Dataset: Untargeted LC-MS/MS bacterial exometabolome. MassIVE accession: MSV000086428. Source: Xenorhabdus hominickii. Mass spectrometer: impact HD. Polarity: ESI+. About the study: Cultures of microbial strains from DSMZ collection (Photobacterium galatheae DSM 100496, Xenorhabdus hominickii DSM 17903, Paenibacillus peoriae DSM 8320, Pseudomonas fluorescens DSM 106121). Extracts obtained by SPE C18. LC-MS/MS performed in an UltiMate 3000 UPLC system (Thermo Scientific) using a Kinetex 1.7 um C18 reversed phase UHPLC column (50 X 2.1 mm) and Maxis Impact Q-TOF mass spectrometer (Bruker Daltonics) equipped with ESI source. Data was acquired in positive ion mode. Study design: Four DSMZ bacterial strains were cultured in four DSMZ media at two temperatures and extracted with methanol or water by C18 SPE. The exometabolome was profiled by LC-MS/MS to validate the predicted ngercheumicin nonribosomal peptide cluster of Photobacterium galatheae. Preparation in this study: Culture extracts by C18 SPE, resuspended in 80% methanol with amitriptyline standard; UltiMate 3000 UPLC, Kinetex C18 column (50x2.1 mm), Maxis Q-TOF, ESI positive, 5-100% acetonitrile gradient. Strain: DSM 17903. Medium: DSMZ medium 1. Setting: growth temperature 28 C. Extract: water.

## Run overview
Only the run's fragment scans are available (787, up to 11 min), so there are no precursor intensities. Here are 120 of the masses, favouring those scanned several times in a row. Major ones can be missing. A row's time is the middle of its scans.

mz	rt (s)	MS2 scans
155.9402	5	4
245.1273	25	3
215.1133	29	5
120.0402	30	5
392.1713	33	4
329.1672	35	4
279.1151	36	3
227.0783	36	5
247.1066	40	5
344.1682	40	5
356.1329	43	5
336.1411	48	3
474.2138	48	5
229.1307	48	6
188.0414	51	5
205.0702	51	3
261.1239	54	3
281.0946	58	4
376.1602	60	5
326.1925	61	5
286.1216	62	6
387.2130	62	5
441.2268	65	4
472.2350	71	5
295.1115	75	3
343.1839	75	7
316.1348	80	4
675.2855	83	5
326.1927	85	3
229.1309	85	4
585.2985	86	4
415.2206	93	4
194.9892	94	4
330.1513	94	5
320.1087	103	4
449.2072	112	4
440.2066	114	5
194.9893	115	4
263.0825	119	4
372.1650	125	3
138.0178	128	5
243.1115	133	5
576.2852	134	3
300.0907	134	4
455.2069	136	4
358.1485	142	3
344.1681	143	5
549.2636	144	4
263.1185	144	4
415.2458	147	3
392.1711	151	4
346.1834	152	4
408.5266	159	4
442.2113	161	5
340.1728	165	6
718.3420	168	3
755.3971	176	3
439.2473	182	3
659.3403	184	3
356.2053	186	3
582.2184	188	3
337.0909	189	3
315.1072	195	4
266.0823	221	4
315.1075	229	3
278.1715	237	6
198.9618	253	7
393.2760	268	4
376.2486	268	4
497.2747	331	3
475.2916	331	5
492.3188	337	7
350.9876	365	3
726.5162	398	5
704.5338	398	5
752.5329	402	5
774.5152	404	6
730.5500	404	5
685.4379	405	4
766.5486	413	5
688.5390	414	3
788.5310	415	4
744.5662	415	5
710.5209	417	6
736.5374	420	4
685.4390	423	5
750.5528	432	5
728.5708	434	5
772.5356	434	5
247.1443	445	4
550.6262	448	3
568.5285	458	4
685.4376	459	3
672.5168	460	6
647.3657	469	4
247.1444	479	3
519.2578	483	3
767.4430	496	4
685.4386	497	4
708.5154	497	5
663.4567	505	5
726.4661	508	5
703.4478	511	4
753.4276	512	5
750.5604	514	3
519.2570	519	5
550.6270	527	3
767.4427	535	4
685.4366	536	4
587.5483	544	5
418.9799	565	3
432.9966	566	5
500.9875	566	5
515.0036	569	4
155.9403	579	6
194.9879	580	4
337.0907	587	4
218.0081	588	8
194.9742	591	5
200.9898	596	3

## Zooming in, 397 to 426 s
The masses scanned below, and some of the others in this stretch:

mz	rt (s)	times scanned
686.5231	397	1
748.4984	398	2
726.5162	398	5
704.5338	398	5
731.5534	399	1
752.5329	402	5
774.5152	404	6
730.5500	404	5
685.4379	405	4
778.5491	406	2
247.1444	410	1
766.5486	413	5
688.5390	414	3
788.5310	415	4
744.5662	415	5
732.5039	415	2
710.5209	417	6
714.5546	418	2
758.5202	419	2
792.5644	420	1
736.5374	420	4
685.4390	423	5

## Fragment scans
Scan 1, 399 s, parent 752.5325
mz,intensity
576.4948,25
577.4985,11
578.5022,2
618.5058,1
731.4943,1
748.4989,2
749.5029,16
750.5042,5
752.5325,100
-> [M+Na]+ of C40H75NO10; a weak lead is CCCCCC=CCCCCCCCCCC(O)C(COC1OC(C(=O)O)C(O)C(O)C1O)NC(=O)C(O)CCCCCCCCCCCCC or something close to it. This ion alone may not settle the call. Confidence 0.50.
Peak assignments: 752.5325 precursor | 576.4948 C34H67NNaO4+

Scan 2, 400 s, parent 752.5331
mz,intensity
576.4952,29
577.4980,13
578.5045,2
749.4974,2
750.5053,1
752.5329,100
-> [M+Na]+ of C40H75NO10; a weak lead is CCCCCC=CCCCCCCCCCC(O)C(COC1OC(C(=O)O)C(O)C(O)C1O)NC(=O)C(O)CCCCCCCCCCCCC or something close to it. This ion alone may not settle the call. Confidence 0.50.
Peak assignments: 752.5329 precursor | 576.4952 C34H67NNaO4+

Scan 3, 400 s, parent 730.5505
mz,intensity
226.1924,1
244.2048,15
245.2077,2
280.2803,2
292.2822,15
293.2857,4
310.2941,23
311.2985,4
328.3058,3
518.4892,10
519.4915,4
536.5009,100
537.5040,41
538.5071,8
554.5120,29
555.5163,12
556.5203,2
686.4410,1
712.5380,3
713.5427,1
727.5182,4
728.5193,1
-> Appears at about the same time as scan 1, and the two masses fit one molecule, C40H75NO10, as [M+Na]+ there and [M+H]+ here. The ion is then C40H76NO10+.
Peak assignments: 554.5120 C34H68NO4+ | 536.5009 C34H66NO3+ | 518.4892 C34H64NO2+ | 244.2048 C17H26N+

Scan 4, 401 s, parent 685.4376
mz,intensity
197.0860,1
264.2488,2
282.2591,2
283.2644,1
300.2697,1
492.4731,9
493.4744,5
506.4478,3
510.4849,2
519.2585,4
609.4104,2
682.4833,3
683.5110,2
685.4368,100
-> The ion is C42H63NaO4P+. This ion alone may not settle the call.

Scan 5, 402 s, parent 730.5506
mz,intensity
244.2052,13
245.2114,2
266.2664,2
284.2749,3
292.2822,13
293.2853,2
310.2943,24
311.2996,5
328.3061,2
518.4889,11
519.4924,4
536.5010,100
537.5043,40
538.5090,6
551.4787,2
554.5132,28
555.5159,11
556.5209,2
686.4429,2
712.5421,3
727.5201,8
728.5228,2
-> Elutes with scan 1, and together they fit one molecule, C40H75NO10, as [M+Na]+ there and [M+H]+ here. The ion is then C40H76NO10+.
Peak assignments: 554.5132 C34H68NO4+ | 536.5010 C34H66NO3+ | 518.4889 C34H64NO2+ | 244.2052 C17H26N+

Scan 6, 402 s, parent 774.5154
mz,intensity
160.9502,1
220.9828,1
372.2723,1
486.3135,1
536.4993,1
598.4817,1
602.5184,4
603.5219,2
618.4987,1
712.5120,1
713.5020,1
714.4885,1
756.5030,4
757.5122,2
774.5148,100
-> Appears at about the same time as scan 1, and together they fit one molecule, C40H75NO10, as [M+Na]+ there and [M+2Na-H]+ here. From this scan alone: Mass differences fit H2O to 756.5030, C2H4O2 to 714.4885, C6H8O6 to 598.4817. No formula scored well. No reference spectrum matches.

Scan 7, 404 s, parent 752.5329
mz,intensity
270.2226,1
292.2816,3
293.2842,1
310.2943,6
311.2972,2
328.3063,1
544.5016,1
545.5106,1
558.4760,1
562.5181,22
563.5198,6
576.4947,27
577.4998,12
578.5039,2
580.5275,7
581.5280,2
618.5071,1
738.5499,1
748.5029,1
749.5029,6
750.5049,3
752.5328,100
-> C40H75NNaO10+; most likely C40H75NO10 as [M+Na]+. No structure assigned. This ion alone may not settle the call. Confidence 0.75.
Peak assignments: 752.5328 precursor | 576.4947 C34H67NNaO4+ | 544.5016 C34H67NNaO2+

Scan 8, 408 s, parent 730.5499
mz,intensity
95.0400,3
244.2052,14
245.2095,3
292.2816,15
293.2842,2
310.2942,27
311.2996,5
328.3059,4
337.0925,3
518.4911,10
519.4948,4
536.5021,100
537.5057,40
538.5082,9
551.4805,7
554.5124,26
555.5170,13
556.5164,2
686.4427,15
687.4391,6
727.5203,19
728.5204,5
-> Comes out with scan 1, and together they fit one molecule, C40H75NO10, as [M+Na]+ there and [M+H]+ here. So this ion is probably C40H76NO10+.
Peak assignments: 554.5124 C34H68NO4+ | 551.4805 C38H63O2+ | 536.5021 C34H66NO3+ | 518.4911 C34H64NO2+ | 244.2052 C17H26N+

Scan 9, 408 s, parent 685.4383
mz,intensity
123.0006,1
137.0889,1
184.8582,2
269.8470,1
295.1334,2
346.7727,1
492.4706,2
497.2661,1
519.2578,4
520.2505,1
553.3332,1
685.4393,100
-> Ion formula probably C42H63NaO4P+. This ion alone may not settle the call.

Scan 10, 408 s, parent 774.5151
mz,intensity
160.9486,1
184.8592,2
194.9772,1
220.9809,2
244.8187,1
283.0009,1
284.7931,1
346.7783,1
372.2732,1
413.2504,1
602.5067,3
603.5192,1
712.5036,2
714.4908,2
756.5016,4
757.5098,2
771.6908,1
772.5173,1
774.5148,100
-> Appears at about the same time as scan 1, and together they fit one molecule, C40H75NO10, as [M+Na]+ there and [M+2Na-H]+ here. Going by this scan only: Mass differences fit H2O to 756.5016, C2H4O2 to 714.4908. No formula scored well. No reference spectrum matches.

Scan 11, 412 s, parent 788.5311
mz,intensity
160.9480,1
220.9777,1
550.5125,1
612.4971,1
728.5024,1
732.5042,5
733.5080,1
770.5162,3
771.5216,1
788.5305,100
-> Mass differences fit H2O to 770.5162, C6H8O6 to 612.4971. No formula scored well. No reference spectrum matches.

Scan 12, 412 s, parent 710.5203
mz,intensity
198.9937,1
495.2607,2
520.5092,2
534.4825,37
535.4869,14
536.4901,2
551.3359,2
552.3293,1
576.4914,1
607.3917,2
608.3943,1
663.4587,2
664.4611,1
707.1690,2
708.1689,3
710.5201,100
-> C38H73NNaO9+; most likely C38H73NO9 as [M+Na]+. No structure assigned. Confidence 0.92. Class: Sphingolipids. This ion alone may not settle the call.
Peak assignments: 710.5201 precursor | 534.4825 C32H65NNaO3+

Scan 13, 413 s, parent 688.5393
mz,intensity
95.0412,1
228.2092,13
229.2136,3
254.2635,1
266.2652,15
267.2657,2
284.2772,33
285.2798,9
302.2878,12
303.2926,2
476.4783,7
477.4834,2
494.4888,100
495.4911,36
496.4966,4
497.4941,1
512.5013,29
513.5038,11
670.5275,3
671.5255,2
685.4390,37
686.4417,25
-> Elutes with scan 12, and the two masses fit one molecule, C38H73NO9, as [M+Na]+ there and [M+H]+ here. That would make the ion C38H74NO9+.
Ranked candidates for C38H73NO9 [M+H]+: alpha-glucuronyl ceramide, CCCCCCCCCCCCCCCC(O)C(COC1OC(C(=O)O)C(O)C(O)C1O)NC(=O)CCCCCCCCCCCCC, p=48% | CCCCCCCCCCCCCCCC(=O)NC(COC1OC(C(=O)O)C(O)C(O)C1O)C(O)CCCCCCCCCCCCC, p=22% | something else, p=30%
Peak assignments: 512.5013 C32H66NO3+

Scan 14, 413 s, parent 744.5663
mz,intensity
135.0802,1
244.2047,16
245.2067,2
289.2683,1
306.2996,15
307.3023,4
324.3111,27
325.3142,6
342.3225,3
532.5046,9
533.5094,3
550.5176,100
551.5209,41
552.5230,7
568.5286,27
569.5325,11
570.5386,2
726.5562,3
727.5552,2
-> Ion formula probably C41H78NO10+. Confidence 0.58.
Peak assignments: 568.5286 C35H70NO4+ | 550.5176 C35H68NO3+ | 532.5046 C35H66NO2+ | 244.2047 C17H26N+

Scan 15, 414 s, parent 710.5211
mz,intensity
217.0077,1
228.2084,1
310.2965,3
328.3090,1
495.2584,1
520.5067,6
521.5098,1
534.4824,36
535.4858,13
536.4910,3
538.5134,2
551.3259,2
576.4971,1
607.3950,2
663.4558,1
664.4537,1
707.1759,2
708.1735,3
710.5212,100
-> C38H73NNaO9+; most likely C38H73NO9 as [M+Na]+. No structure assigned. Confidence 0.92. Class: Sphingolipids. This ion alone may not settle the call.
Peak assignments: 710.5212 precursor | 534.4824 C32H65NNaO3+

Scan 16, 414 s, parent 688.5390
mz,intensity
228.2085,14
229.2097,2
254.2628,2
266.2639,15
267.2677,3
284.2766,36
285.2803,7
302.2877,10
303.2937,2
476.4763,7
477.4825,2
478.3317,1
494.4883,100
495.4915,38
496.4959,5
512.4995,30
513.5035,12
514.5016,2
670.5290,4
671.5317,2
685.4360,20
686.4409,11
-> Elutes with scan 12, and the two masses fit one molecule, C38H73NO9, as [M+Na]+ there and [M+H]+ here. So this ion is probably C38H74NO9+.
Ranked candidates for C38H73NO9 [M+H]+: alpha-glucuronyl ceramide, CCCCCCCCCCCCCCCC(O)C(COC1OC(C(=O)O)C(O)C(O)C1O)NC(=O)CCCCCCCCCCCCC, p=48% | CCCCCCCCCCCCCCCC(=O)NC(COC1OC(C(=O)O)C(O)C(O)C1O)C(O)CCCCCCCCCCCCC, p=22% | something else, p=30%
Peak assignments: 670.5290 C38H72NO8+ loss of H2O | 512.4995 C32H66NO3+

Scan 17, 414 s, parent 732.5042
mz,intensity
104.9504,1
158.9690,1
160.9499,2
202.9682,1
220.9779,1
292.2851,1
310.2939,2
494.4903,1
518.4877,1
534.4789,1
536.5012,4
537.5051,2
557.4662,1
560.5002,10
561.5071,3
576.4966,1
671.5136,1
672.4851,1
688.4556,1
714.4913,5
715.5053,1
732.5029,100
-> Appears at about the same time as scan 12, and the two masses fit one molecule, C38H73NO9, as [M+Na]+ there and [M+2Na-H]+ here. Going by this scan only: Mass differences fit H2O to 714.4913, C2H4O2 to 672.4851. No formula scored well. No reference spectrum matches.

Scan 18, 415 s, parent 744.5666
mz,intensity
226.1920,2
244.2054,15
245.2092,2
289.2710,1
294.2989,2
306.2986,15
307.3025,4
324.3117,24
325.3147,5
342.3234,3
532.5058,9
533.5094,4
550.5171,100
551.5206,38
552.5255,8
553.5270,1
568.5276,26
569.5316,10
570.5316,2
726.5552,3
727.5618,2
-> Ion formula probably C41H78NO10+. Confidence 0.58.
Peak assignments: 568.5276 C35H70NO4+ | 550.5171 C35H68NO3+ | 532.5058 C35H66NO2+ | 244.2054 C17H26N+

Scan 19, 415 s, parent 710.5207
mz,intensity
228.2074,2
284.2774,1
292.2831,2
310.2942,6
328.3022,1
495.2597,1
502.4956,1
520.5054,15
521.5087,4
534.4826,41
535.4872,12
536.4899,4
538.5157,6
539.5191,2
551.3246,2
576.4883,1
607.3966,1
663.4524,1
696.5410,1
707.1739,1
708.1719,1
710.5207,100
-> C38H73NNaO9+; most likely C38H73NO9 as [M+Na]+. No structure assigned. Confidence 0.92. Class: Sphingolipids. This ion alone may not settle the call.
Peak assignments: 710.5207 precursor | 538.5157 C34H68NO3+ | 534.4826 C32H65NNaO3+

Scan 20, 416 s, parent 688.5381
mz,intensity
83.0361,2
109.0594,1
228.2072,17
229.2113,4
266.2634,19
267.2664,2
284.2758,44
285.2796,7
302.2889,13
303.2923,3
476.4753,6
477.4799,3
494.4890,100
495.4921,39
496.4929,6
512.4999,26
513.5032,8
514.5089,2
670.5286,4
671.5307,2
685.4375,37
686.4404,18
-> Appears at about the same time as scan 12, and together they fit one molecule, C38H73NO9, as [M+Na]+ there and [M+H]+ here. The ion is then C38H74NO9+.
Ranked candidates for C38H73NO9 [M+H]+: alpha-glucuronyl ceramide, CCCCCCCCCCCCCCCC(O)C(COC1OC(C(=O)O)C(O)C(O)C1O)NC(=O)CCCCCCCCCCCCC, p=48% | CCCCCCCCCCCCCCCC(=O)NC(COC1OC(C(=O)O)C(O)C(O)C1O)C(O)CCCCCCCCCCCCC, p=22% | something else, p=30%
Peak assignments: 670.5286 C38H72NO8+ loss of H2O | 512.4999 C32H66NO3+ | 494.4890 C32H64NO2+

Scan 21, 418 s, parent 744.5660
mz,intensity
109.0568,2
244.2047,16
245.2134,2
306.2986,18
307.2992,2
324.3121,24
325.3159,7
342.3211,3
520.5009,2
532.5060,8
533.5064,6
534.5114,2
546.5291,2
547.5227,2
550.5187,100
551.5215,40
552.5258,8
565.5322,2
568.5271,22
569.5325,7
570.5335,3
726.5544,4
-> Ion formula probably C41H78NO10+. Confidence 0.58.
Peak assignments: 568.5271 C35H70NO4+ | 550.5187 C35H68NO3+ | 533.5064 C39H65+ | 532.5060 C35H66NO2+ | 244.2047 C17H26N+

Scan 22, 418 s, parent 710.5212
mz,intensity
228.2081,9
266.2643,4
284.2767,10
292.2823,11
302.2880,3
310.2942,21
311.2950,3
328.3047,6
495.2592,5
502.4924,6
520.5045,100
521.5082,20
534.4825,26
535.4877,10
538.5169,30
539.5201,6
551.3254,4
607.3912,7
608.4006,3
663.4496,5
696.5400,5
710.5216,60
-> C38H73NNaO9+; most likely C38H73NO9 as [M+Na]+. No structure assigned. Confidence 0.90. Class: Sphingolipids. This ion alone may not settle the call.
Peak assignments: 710.5216 precursor | 538.5169 C34H68NO3+ | 534.4825 C32H65NNaO3+ | 502.4924 C32H65NNaO+

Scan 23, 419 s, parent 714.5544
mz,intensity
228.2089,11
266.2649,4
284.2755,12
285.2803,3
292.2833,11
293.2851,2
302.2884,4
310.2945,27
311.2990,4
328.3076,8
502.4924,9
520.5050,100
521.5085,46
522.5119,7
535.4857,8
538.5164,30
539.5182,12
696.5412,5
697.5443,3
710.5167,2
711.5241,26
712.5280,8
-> Ion formula probably C40H76NO9+. Confidence 0.79.
Peak assignments: 696.5412 C40H74NO8+ loss of H2O | 538.5164 C34H68NO3+ | 535.4857 C38H63O+ | 520.5050 C34H66NO2+

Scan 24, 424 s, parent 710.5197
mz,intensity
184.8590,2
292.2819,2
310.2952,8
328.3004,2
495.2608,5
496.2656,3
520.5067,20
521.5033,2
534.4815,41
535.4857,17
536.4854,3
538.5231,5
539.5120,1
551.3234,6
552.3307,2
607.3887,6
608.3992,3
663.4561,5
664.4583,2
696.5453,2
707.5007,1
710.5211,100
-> Ion formula probably C38H73NNaO9+. This ion alone may not settle the call. Confidence 0.64.
Peak assignments: 710.5211 precursor | 538.5231 C34H68NO3+ | 534.4815 C32H65NNaO3+ | 328.3004 C23H38N+

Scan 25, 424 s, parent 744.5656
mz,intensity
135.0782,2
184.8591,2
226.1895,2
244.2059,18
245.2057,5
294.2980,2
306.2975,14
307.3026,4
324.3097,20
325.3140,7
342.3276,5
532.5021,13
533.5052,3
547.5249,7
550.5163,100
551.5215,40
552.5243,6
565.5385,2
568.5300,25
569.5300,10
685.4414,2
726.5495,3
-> Ion formula probably C41H78NO10+. Confidence 0.58.
Peak assignments: 569.5300 C39H69O2+ | 568.5300 C35H70NO4+ | 550.5163 C35H68NO3+ | 547.5249 C40H67+ | 244.2059 C17H26N+

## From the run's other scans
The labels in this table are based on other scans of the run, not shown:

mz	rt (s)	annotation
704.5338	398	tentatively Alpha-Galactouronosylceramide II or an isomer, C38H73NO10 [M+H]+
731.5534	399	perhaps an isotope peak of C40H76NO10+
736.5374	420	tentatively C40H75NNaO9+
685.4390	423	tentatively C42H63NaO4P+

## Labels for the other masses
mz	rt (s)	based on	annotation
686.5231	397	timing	probably [M+H-H2O]+ of the molecule that gives 704.5338 (tentatively Alpha-Galactouronosylceramide II or an isomer)
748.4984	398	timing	probably [M+2Na-H]+ of the molecule that gives 704.5338 (tentatively Alpha-Galactouronosylceramide II or an isomer)
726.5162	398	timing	probably [M+Na]+ of the molecule that gives 704.5338 (tentatively Alpha-Galactouronosylceramide II or an isomer)
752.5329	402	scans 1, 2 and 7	tentatively CCCCCC=CCCCCCCCCCC(O)C(COC1OC(C(=O)O)C(O)C(O)C1O)NC(=O)C(O)CCCCCCCCCCCCC or an isomer, C40H75NO10 [M+Na]+
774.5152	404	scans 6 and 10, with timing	probably [M+2Na-H]+ of the molecule that gives 752.5329 (C40H75NO10)
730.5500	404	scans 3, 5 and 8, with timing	probably [M+H]+ of the molecule that gives 752.5329 (C40H75NO10)
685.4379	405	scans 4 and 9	probably C42H63NaO4P+
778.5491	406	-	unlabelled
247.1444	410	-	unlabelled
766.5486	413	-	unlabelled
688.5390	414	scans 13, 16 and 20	probably C38H73NO9 [M+H]+
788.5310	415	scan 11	unlabelled
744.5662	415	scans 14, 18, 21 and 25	tentatively C41H78NO10+
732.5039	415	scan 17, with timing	probably [M+2Na-H]+ of the molecule that gives 688.5390 (C38H73NO9)
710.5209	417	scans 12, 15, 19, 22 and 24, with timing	probably [M+Na]+ of the molecule that gives 688.5390 (C38H73NO9)
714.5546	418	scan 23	tentatively C40H76NO9+
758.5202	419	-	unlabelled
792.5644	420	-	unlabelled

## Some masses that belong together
- At 398 s, 4 masses probably come from one molecule, tentatively Alpha-Galactouronosylceramide II or an isomer (C38H73NO10): 704.5338 [M+H]+, 726.5162 [M+Na]+, 686.5231 [M+H-H2O]+ and 748.4984 [M+2Na-H]+.
- At 402 s, 3 masses probably come from one molecule, tentatively CCCCCC=CCCCCCCCCCC(O)C(COC1OC(C(=O)O)C(O)C(O)C1O)NC(=O)C(O)CCCCCCCCCCCCC or an isomer (C40H75NO10): 752.5329 [M+Na]+, 730.5500 [M+H]+ and 774.5152 [M+2Na-H]+.
- At 414 s, 3 masses probably come from one molecule, C38H73NO9: 688.5390 [M+H]+, 710.5209 [M+Na]+ and 732.5039 [M+2Na-H]+.